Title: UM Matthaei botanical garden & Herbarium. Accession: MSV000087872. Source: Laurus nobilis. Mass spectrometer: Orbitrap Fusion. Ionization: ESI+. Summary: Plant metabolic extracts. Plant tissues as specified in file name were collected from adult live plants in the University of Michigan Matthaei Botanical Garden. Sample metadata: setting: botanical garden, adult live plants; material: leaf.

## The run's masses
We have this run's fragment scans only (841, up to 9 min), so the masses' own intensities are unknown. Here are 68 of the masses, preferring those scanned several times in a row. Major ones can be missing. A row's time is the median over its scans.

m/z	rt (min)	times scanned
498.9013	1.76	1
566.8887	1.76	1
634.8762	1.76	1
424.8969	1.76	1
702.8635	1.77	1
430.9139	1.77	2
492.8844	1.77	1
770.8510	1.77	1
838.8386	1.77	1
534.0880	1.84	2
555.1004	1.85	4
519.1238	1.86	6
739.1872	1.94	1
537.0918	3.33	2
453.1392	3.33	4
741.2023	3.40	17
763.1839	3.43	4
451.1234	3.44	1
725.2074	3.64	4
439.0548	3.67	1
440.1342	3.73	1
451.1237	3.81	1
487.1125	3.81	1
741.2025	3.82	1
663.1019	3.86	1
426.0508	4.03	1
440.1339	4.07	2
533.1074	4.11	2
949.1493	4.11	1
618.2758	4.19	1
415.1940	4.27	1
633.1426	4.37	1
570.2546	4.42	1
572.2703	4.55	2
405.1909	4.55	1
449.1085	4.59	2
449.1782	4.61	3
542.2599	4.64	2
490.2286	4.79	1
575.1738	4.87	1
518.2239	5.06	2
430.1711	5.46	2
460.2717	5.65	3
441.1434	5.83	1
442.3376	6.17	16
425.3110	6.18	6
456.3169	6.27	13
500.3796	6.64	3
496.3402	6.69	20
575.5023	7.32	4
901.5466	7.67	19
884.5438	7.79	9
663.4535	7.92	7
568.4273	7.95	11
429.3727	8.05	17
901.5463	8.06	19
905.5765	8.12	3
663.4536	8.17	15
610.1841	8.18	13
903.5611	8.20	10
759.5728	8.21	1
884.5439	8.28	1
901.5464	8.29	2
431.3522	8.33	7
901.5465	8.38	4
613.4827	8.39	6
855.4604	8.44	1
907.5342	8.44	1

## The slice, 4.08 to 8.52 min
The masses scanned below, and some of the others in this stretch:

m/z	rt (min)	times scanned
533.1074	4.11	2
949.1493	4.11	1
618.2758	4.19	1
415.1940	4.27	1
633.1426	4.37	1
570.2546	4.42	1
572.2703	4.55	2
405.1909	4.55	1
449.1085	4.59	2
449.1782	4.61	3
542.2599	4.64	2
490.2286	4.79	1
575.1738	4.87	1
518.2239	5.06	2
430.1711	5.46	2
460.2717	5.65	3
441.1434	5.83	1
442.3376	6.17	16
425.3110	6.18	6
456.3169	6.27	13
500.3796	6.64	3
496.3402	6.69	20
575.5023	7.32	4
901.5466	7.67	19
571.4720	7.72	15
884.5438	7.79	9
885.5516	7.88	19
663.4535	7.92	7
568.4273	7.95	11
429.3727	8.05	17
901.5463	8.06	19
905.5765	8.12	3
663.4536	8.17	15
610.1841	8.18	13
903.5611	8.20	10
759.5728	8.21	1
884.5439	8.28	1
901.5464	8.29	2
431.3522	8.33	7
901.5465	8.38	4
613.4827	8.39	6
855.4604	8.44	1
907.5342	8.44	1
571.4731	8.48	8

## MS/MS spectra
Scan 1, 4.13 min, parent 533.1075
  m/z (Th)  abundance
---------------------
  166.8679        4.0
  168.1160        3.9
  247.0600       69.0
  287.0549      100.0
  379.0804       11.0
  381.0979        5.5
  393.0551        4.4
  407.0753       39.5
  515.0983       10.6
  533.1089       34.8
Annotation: Likely formula C28H20O11 ([M+H]+, ion C28H21O11+). Confidence 0.78.
Peak assignments:
  247.0600 = C13H11O5+
  287.0549 = C15H11O6+
  379.0804 = C21H15O7+
  381.0979 = C21H17O7+
  407.0753 = C22H15O8+
  515.0983 = C28H19O10+
  533.1089 = precursor

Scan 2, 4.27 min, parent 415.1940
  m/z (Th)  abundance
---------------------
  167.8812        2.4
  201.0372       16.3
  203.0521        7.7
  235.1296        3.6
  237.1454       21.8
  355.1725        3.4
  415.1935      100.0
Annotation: Ion formula probably C18H32NaO9+. Confidence 0.66.
Peak assignments:
  201.0372 = C6H10NaO6+
  203.0521 = C6H12NaO6+
  235.1296 = C12H20NaO3+
  237.1454 = C12H22NaO3+
  355.1725 = C16H28NaO7+
  415.1935 = precursor

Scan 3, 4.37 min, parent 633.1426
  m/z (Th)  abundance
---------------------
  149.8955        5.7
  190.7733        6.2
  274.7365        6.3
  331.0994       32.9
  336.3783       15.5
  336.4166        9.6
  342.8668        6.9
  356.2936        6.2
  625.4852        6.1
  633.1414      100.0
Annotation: Tentatively RUTIN, CC1OC(OCC2OC(Oc3c(-c4ccc(O)c(O)c4)oc4cc(O)cc(O)c4c3=O)C(O)C(O)C2O)C(O)C(O)C1O or a related isomer (C27H30O16, [M+Na]+).

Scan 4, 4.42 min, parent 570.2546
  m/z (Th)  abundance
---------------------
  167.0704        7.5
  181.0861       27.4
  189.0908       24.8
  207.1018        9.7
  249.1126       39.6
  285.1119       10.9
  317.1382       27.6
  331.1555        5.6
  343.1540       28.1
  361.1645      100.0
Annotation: Tentatively COc1cc(C2Oc3c(OC)cc(CCCO)cc3C2COC2OC(CO)C(O)C(O)C2O)cc(OC)c1O or a related isomer (C27H36O12, [M+NH4]+). Confidence 0.52. Likely class: 2-arylbenzofuran flavonoids.
Peak assignments:
  167.0704 = C9H11O3+
  181.0861 = C10H13O3+
  189.0908 = C12H13O2+
  207.1018 = C12H15O3+
  249.1126 = C14H17O4+
  285.1119 = C17H17O4+
  317.1382 = C18H21O5+
  331.1555 = C19H23O5+
  343.1540 = C20H23O5+
  361.1645 = C20H25O6+

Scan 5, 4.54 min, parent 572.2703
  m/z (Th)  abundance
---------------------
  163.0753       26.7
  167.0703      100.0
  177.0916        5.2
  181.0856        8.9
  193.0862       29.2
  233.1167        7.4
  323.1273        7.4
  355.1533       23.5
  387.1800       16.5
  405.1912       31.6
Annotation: Tentatively Ssioriside, COc1cc(CC(CO)C(COC2OCC(O)C(O)C2O)Cc2cc(OC)c(O)c(OC)c2)cc(OC)c1O or a related isomer (C27H38O12, [M+NH4]+). Confidence 0.69. Likely class: Lignan glycosides.
Peak assignments:
  163.0753 = C10H11O2+
  167.0703 = C9H11O3+
  177.0916 = C11H13O2+
  181.0856 = C10H13O3+
  193.0862 = C11H13O3+
  233.1167 = C14H17O3+
  405.1912 = C22H29O7+

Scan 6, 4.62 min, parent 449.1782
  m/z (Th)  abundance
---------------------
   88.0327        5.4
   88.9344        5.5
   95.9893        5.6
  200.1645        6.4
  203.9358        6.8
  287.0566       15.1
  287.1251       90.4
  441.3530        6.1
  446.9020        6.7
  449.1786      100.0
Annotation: Ion formula probably C21H30NaO9+. Confidence 0.81.
Peak assignments:
  287.1251 = C15H20NaO4+
  449.1786 = precursor

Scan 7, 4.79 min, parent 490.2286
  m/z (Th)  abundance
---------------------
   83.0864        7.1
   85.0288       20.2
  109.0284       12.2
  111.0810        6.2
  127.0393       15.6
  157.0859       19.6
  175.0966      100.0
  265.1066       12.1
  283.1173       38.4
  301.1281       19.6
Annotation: Ion formula probably C22H36NO11+. Confidence 0.59.
Peak assignments:
  83.0864 = C6H11+
  85.0288 = C4H5O2+
  109.0284 = C6H5O2+
  111.0810 = C7H11O+
  127.0393 = C6H7O3+
  157.0859 = C8H13O3+
  175.0966 = C8H15O4+
  265.1066 = C14H17O5+
  283.1173 = C14H19O6+
  301.1281 = C14H21O7+

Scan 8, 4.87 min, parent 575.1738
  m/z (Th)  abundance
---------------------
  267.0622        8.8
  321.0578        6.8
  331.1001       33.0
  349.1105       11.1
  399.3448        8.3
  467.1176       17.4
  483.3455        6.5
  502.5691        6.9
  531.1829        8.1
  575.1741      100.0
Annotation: Likely benzyl 2-neohesperidosyloxy-6-hydroxybenzoate, CC1OC(OC2C(Oc3cccc(O)c3C(=O)OCc3ccccc3)OC(CO)C(O)C2O)C(O)C(O)C1O or a close isomer (C26H32O13, [M+Na]+). Confidence 0.90. Likely class: Organooxygen compounds.
Peak assignments:
  267.0622 = C14H12NaO4+
  321.0578 = C13H14NaO8+
  331.1001 = C12H20NaO9+
  349.1105 = C12H22NaO10+
  531.1829 = C25H32NaO11+
  575.1741 = precursor
Candidates for C26H32O13 [M+Na]+, with the chance of each:
  benzyl 2-neohesperidosyloxy-6-hydroxybenzoate, CC1OC(OC2C(Oc3cccc(O)c3C(=O)OCc3ccccc3)OC(CO)C(O)C2O)C(O)C(O)C1O 0.48
  CC1OC(OC2C(O)C(CO)OC(Oc3cccc(O)c3C(=O)OCc3ccccc3)C2O)C(O)C(O)C1O 0.03
  other 0.49

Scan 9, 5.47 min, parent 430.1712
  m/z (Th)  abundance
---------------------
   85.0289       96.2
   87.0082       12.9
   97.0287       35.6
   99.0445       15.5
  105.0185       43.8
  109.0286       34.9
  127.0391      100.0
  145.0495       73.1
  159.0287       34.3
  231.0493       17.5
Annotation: Tentatively C=CCc1ccc(OC2OC(COC(=O)CC(=O)O)C(O)C(O)C2O)c(OC)c1 or a related isomer (C19H24O10, [M+NH4]+). Confidence 0.50.
Peak assignments:
  85.0289 = C4H5O2+
  87.0082 = C3H3O3+
  97.0287 = C5H5O2+
  99.0445 = C5H7O2+
  105.0185 = C3H5O4+
  109.0286 = C6H5O2+
  127.0391 = C6H7O3+
  145.0495 = C6H9O4+
  159.0287 = C6H7O5+
  231.0493 = C9H11O7+
Candidates for C19H24O10 [M+NH4]+, with the chance of each:
  C=CCc1ccc(OC2OC(COC(=O)CC(=O)O)C(O)C(O)C2O)c(OC)c1 0.26
  other 0.74

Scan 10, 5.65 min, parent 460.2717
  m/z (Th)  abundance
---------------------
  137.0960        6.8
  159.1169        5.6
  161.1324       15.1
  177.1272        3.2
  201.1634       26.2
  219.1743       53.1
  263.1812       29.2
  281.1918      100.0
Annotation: By mass alone: 161.1324 C12H17+, 159.1169 C12H15+.

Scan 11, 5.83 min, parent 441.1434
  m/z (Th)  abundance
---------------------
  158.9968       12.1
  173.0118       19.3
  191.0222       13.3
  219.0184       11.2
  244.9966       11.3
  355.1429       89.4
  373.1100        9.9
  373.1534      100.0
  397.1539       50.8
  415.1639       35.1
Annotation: Mass differences fit CO2 to 397.1539, C3H2O3 to 355.1429. Tentative formulas, best first: C18H25N4O7S+, score 0.20.

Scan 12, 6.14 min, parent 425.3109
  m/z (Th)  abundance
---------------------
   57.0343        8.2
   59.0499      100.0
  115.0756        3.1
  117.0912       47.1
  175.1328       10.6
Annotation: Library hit: PPG (7); C21H44O8; [M+H]+; CC(O)COC(C)COC(C)COC(C)COC(C)COC(C)COC(C)CO. Isomers are not excluded. Compound class: Organic oxygen compounds > Organooxygen compounds.
Peak assignments:
  57.0343 = C3H5O+
  59.0499 = C3H7O+
  115.0756 = C6H11O2+
  117.0912 = C6H13O2+
  175.1328 = C9H19O3+

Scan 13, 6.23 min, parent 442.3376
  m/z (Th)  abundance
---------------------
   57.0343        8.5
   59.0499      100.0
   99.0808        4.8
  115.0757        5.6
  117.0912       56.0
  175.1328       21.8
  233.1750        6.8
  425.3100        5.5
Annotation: Elutes with scan 12, and the two masses fit one molecule, C21H44O8, as [M+H]+ there and [M+NH4]+ here. [M+NH4]+ of C21H44O8, probably PPG (7), CC(O)COC(C)COC(C)COC(C)COC(C)COC(C)COC(C)CO. Confidence 0.86. Likely class: Organooxygen compounds.
Peak assignments:
  57.0343 = C3H5O+
  59.0499 = C3H7O+
  99.0808 = C6H11O+
  115.0757 = C6H11O2+
  117.0912 = C6H13O2+
  175.1328 = C9H19O3+
  233.1750 = C12H25O4+
  425.3100 = C21H45O8+
Candidates for C21H44O8 [M+NH4]+, with the chance of each:
  PPG (7), CC(O)COC(C)COC(C)COC(C)COC(C)COC(C)COC(C)CO 0.86
  CC(O)COCC(C)OCC(C)OCC(C)OCC(C)OCC(C)OCC(C)O 0.03
  other 0.11

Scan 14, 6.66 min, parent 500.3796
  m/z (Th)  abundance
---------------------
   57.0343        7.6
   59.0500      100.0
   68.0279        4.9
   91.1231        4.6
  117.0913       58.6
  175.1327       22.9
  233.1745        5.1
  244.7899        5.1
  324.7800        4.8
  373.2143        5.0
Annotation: [M+NH4]+ of C24H50O9, probably PPG (8), CC(O)COC(C)COC(C)COC(C)COC(C)COC(C)COC(C)COC(C)CO. Confidence 0.71. Likely class: Organooxygen compounds.
Peak assignments:
  57.0343 = C3H5O+
  59.0500 = C3H7O+
  117.0913 = C6H13O2+
  175.1327 = C9H19O3+
  233.1745 = C12H25O4+
Candidates for C24H50O9 [M+NH4]+, with the chance of each:
  PPG (8), CC(O)COC(C)COC(C)COC(C)COC(C)COC(C)COC(C)COC(C)CO 0.71
  CC(O)COC(C)COC(C)COC(C)COCC(C)OCC(C)OCC(C)OCC(C)O 0.06
  other 0.23

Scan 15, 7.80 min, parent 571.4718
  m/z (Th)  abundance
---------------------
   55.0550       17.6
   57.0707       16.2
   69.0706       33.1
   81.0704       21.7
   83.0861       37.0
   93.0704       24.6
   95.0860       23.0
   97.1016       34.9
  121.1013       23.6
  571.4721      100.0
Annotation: Ion formula probably C37H63O4+.
Peak assignments:
  55.0550 = C4H7+
  57.0707 = C4H9+
  69.0706 = C5H9+
  81.0704 = C6H9+
  83.0861 = C6H11+
  93.0704 = C7H9+
  95.0860 = C7H11+
  97.1016 = C7H13+
  121.1013 = C9H13+
  571.4721 = precursor

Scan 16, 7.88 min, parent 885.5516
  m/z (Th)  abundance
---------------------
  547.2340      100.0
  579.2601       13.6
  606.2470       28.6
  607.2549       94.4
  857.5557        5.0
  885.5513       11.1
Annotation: Tentatively Pheophytin-b, C=Cc1c(C)c2cc3nc(c4c5[nH]c(cc6nc(cc1[nH]2)C(C=O)=C6CC)c(C)c5C(=O)C4C(=O)OC)C(CCC(=O)OCC=C(C)CCCC(C)CCCC(C)CCCC(C)C)C3C or a related isomer (C55H72N4O6, [M+H]+). Confidence 0.67. Likely class: Tetrapyrroles and derivatives.
Peak assignments:
  547.2340 = C33H31N4O4+
  579.2601 = C34H35N4O5+
  606.2470 = C35H34N4O6+•
  607.2549 = C35H35N4O6+
  857.5557 = C54H73N4O5+
  885.5513 = precursor

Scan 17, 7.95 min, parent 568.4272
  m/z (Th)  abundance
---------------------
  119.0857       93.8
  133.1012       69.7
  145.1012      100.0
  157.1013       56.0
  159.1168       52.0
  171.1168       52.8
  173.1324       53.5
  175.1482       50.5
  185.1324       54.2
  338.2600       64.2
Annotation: By mass alone: 173.1324 C13H17+, 171.1168 C13H15+, 159.1168 C12H15+, 157.1013 C12H13+, 145.1012 C11H13+, 133.1012 C10H13+, 119.0857 C9H11+. Tentative formulas, best first: C36H59NO2P+, score 0.12.

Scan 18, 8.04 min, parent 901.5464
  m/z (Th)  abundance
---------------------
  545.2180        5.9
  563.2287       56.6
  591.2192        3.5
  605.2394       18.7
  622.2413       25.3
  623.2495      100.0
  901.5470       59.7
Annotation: Tentatively C=CC1=C(C)C2=NC1=CC1=NC(=C(CC)C1=CO)C=c1[nH]c3c(c1C)C(=O)C(O)(C(=O)OC)C=3C1=NC(=C2)C(C)C1CCC(=O)OCC=C(C)CCCC(C)CCCC(C)CCCC(C)C or a related isomer (C55H72N4O7, [M+H]+). Confidence 0.51.
Peak assignments:
  545.2180 = C33H29N4O4+
  563.2287 = C33H31N4O5+
  605.2394 = C35H33N4O6+
  622.2413 = C35H34N4O7+•
  623.2495 = C35H35N4O7+
  901.5470 = precursor

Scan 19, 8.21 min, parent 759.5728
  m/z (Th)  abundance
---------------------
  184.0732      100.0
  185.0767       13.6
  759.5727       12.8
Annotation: [M+H]+ of PC 34:2, C42H80NO8P. The selected precursor is its M+1 isotope peak. Confidence 0.92.

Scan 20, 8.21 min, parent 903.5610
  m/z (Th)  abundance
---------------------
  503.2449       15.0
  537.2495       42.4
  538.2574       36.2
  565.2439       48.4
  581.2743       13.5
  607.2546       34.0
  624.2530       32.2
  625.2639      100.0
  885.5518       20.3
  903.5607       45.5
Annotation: Tentatively C=Cc1c(C)c2cc3nc(c4c5nc(cc6[nH]c(cc1[nH]2)c(C)c6CC)C(C)=C5C(=O)OC4(O)C(=O)OC)C(CCC(=O)OCC=C(C)CCCC(C)CCCC(C)CCCC(C)C)C3C or a related isomer (C55H74N4O7, [M+H]+). Confidence 0.62. Likely class: Tetrapyrroles and derivatives.
Peak assignments:
  537.2495 = C32H33N4O4+
  565.2439 = C33H33N4O5+
  581.2743 = C34H37N4O5+
  607.2546 = C35H35N4O6+
  625.2639 = C35H37N4O7+
  885.5518 = C55H73N4O6+
  903.5607 = precursor

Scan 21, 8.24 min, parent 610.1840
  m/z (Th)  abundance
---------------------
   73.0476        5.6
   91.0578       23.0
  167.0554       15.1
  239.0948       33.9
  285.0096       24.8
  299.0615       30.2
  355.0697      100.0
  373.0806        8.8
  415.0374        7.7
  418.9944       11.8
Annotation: Likely siloxane background ion. Confidence 0.95.

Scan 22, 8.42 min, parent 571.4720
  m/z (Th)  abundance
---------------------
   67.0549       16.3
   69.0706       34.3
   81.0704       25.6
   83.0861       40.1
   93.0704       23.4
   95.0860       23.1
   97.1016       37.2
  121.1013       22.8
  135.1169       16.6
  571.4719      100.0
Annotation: Ion formula probably C37H63O4+.
Peak assignments:
  67.0549 = C5H7+
  69.0706 = C5H9+
  81.0704 = C6H9+
  83.0861 = C6H11+
  93.0704 = C7H9+
  95.0860 = C7H11+
  97.1016 = C7H13+
  121.1013 = C9H13+
  135.1169 = C10H15+
  571.4719 = precursor

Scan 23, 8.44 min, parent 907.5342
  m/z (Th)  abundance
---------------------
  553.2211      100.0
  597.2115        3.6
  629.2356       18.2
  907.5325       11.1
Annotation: Ion formula probably C55H72N4NaO6+. Confidence 0.63.
Peak assignments:
  629.2356 = C35H34N4NaO6+
  907.5325 = precursor

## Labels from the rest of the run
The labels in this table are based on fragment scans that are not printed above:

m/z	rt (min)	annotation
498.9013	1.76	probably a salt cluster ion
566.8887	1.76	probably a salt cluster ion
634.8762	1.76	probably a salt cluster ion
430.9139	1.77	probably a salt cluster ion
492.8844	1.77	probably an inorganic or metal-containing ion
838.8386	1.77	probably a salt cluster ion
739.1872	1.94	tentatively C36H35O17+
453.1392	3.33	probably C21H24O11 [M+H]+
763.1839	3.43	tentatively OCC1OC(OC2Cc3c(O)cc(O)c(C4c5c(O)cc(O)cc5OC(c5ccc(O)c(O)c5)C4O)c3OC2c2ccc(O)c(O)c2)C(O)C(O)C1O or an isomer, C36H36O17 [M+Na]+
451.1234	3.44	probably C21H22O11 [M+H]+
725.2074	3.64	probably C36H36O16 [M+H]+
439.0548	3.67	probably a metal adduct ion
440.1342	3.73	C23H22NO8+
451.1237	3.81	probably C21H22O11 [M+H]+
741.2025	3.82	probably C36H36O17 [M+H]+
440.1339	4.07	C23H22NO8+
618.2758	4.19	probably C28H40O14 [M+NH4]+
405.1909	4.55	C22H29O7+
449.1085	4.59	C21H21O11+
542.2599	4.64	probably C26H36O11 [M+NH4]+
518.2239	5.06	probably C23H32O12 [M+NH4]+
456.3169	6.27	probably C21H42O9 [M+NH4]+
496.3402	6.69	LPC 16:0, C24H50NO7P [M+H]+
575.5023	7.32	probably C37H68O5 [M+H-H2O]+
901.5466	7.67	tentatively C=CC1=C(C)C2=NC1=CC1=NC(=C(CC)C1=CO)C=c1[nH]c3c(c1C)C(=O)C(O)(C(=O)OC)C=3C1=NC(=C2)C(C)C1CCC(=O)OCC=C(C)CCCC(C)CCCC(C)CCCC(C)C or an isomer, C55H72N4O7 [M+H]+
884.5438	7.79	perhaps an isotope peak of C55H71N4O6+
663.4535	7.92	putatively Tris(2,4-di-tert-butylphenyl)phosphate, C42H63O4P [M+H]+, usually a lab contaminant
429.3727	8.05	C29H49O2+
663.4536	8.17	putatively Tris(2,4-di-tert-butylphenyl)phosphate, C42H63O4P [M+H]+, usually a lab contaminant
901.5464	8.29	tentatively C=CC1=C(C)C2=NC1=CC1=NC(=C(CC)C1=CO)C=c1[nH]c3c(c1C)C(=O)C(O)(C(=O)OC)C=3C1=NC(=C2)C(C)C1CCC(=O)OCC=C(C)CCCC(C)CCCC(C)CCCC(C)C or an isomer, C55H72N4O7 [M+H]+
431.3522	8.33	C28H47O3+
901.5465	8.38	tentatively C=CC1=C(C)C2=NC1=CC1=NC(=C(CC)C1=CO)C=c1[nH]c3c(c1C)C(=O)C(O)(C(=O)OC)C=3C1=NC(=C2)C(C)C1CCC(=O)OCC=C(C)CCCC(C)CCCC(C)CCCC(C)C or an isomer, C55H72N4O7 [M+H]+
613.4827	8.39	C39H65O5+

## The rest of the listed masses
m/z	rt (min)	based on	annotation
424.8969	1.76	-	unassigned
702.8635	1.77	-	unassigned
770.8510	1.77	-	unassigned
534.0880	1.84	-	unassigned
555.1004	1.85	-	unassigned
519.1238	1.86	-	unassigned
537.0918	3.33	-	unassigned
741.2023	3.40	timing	probably [M+H]+ of the molecule that gives 763.1839 (C36H36O17)
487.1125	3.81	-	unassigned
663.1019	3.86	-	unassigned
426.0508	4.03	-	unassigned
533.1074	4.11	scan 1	probably C28H20O11 [M+H]+
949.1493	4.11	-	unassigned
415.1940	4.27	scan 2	tentatively C18H32NaO9+
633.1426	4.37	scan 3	tentatively RUTIN or an isomer, C27H30O16 [M+Na]+
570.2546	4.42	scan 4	tentatively COc1cc(C2Oc3c(OC)cc(CCCO)cc3C2COC2OC(CO)C(O)C(O)C2O)cc(OC)c1O or an isomer, C27H36O12 [M+NH4]+
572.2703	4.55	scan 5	tentatively Ssioriside or an isomer, C27H38O12 [M+NH4]+
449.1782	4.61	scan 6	tentatively C21H30NaO9+
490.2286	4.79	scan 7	tentatively C22H36NO11+
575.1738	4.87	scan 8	likely benzyl 2-neohesperidosyloxy-6-hydroxybenzoate or an isomer, C26H32O13 [M+Na]+
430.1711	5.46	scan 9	tentatively C=CCc1ccc(OC2OC(COC(=O)CC(=O)O)C(O)C(O)C2O)c(OC)c1 or an isomer, C19H24O10 [M+NH4]+
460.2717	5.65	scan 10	unassigned
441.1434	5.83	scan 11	unassigned
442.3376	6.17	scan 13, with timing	probably [M+NH4]+ of the molecule that gives 425.3110 (putatively PPG (7)), usually a lab contaminant
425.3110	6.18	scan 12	putatively PPG (7), C21H44O8 [M+H]+, usually a lab contaminant
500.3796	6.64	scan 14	likely PPG (8), C24H50O9 [M+NH4]+, usually a lab contaminant
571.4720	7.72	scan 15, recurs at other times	tentatively C37H63O4+ (perhaps background, or a peak's tail)
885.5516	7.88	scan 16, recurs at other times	tentatively Pheophytin-b or an isomer, C55H72N4O6 [M+H]+ (perhaps background, or a peak's tail)
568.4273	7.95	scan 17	unassigned
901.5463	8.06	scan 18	tentatively C=CC1=C(C)C2=NC1=CC1=NC(=C(CC)C1=CO)C=c1[nH]c3c(c1C)C(=O)C(O)(C(=O)OC)C=3C1=NC(=C2)C(C)C1CCC(=O)OCC=C(C)CCCC(C)CCCC(C)CCCC(C)C or an isomer, C55H72N4O7 [M+H]+
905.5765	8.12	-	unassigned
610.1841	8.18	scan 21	probably a siloxane background ion
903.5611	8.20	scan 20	tentatively C=Cc1c(C)c2cc3nc(c4c5nc(cc6[nH]c(cc1[nH]2)c(C)c6CC)C(C)=C5C(=O)OC4(O)C(=O)OC)C(CCC(=O)OCC=C(C)CCCC(C)CCCC(C)CCCC(C)C)C3C or an isomer, C55H74N4O7 [M+H]+
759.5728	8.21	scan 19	perhaps an isotope peak of C42H81NO8P+
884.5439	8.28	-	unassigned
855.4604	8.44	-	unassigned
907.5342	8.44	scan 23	tentatively C55H72N4NaO6+
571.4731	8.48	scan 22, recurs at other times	tentatively C37H63O4+ (perhaps background, or a peak's tail)

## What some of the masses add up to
- At 3.43 min, 2 masses probably come from one molecule, tentatively OCC1OC(OC2Cc3c(O)cc(O)c(C4c5c(O)cc(O)cc5OC(c5ccc(O)c(O)c5)C4O)c3OC2c2ccc(O)c(O)c2)C(O)C(O)C1O or an isomer (C36H36O17): 763.1839 [M+Na]+ and 741.2023 [M+H]+.
- At 6.18 min, 2 masses probably come from one molecule, putatively PPG (7) (C21H44O8), usually a lab contaminant: 425.3110 [M+H]+ and 442.3376 [M+NH4]+.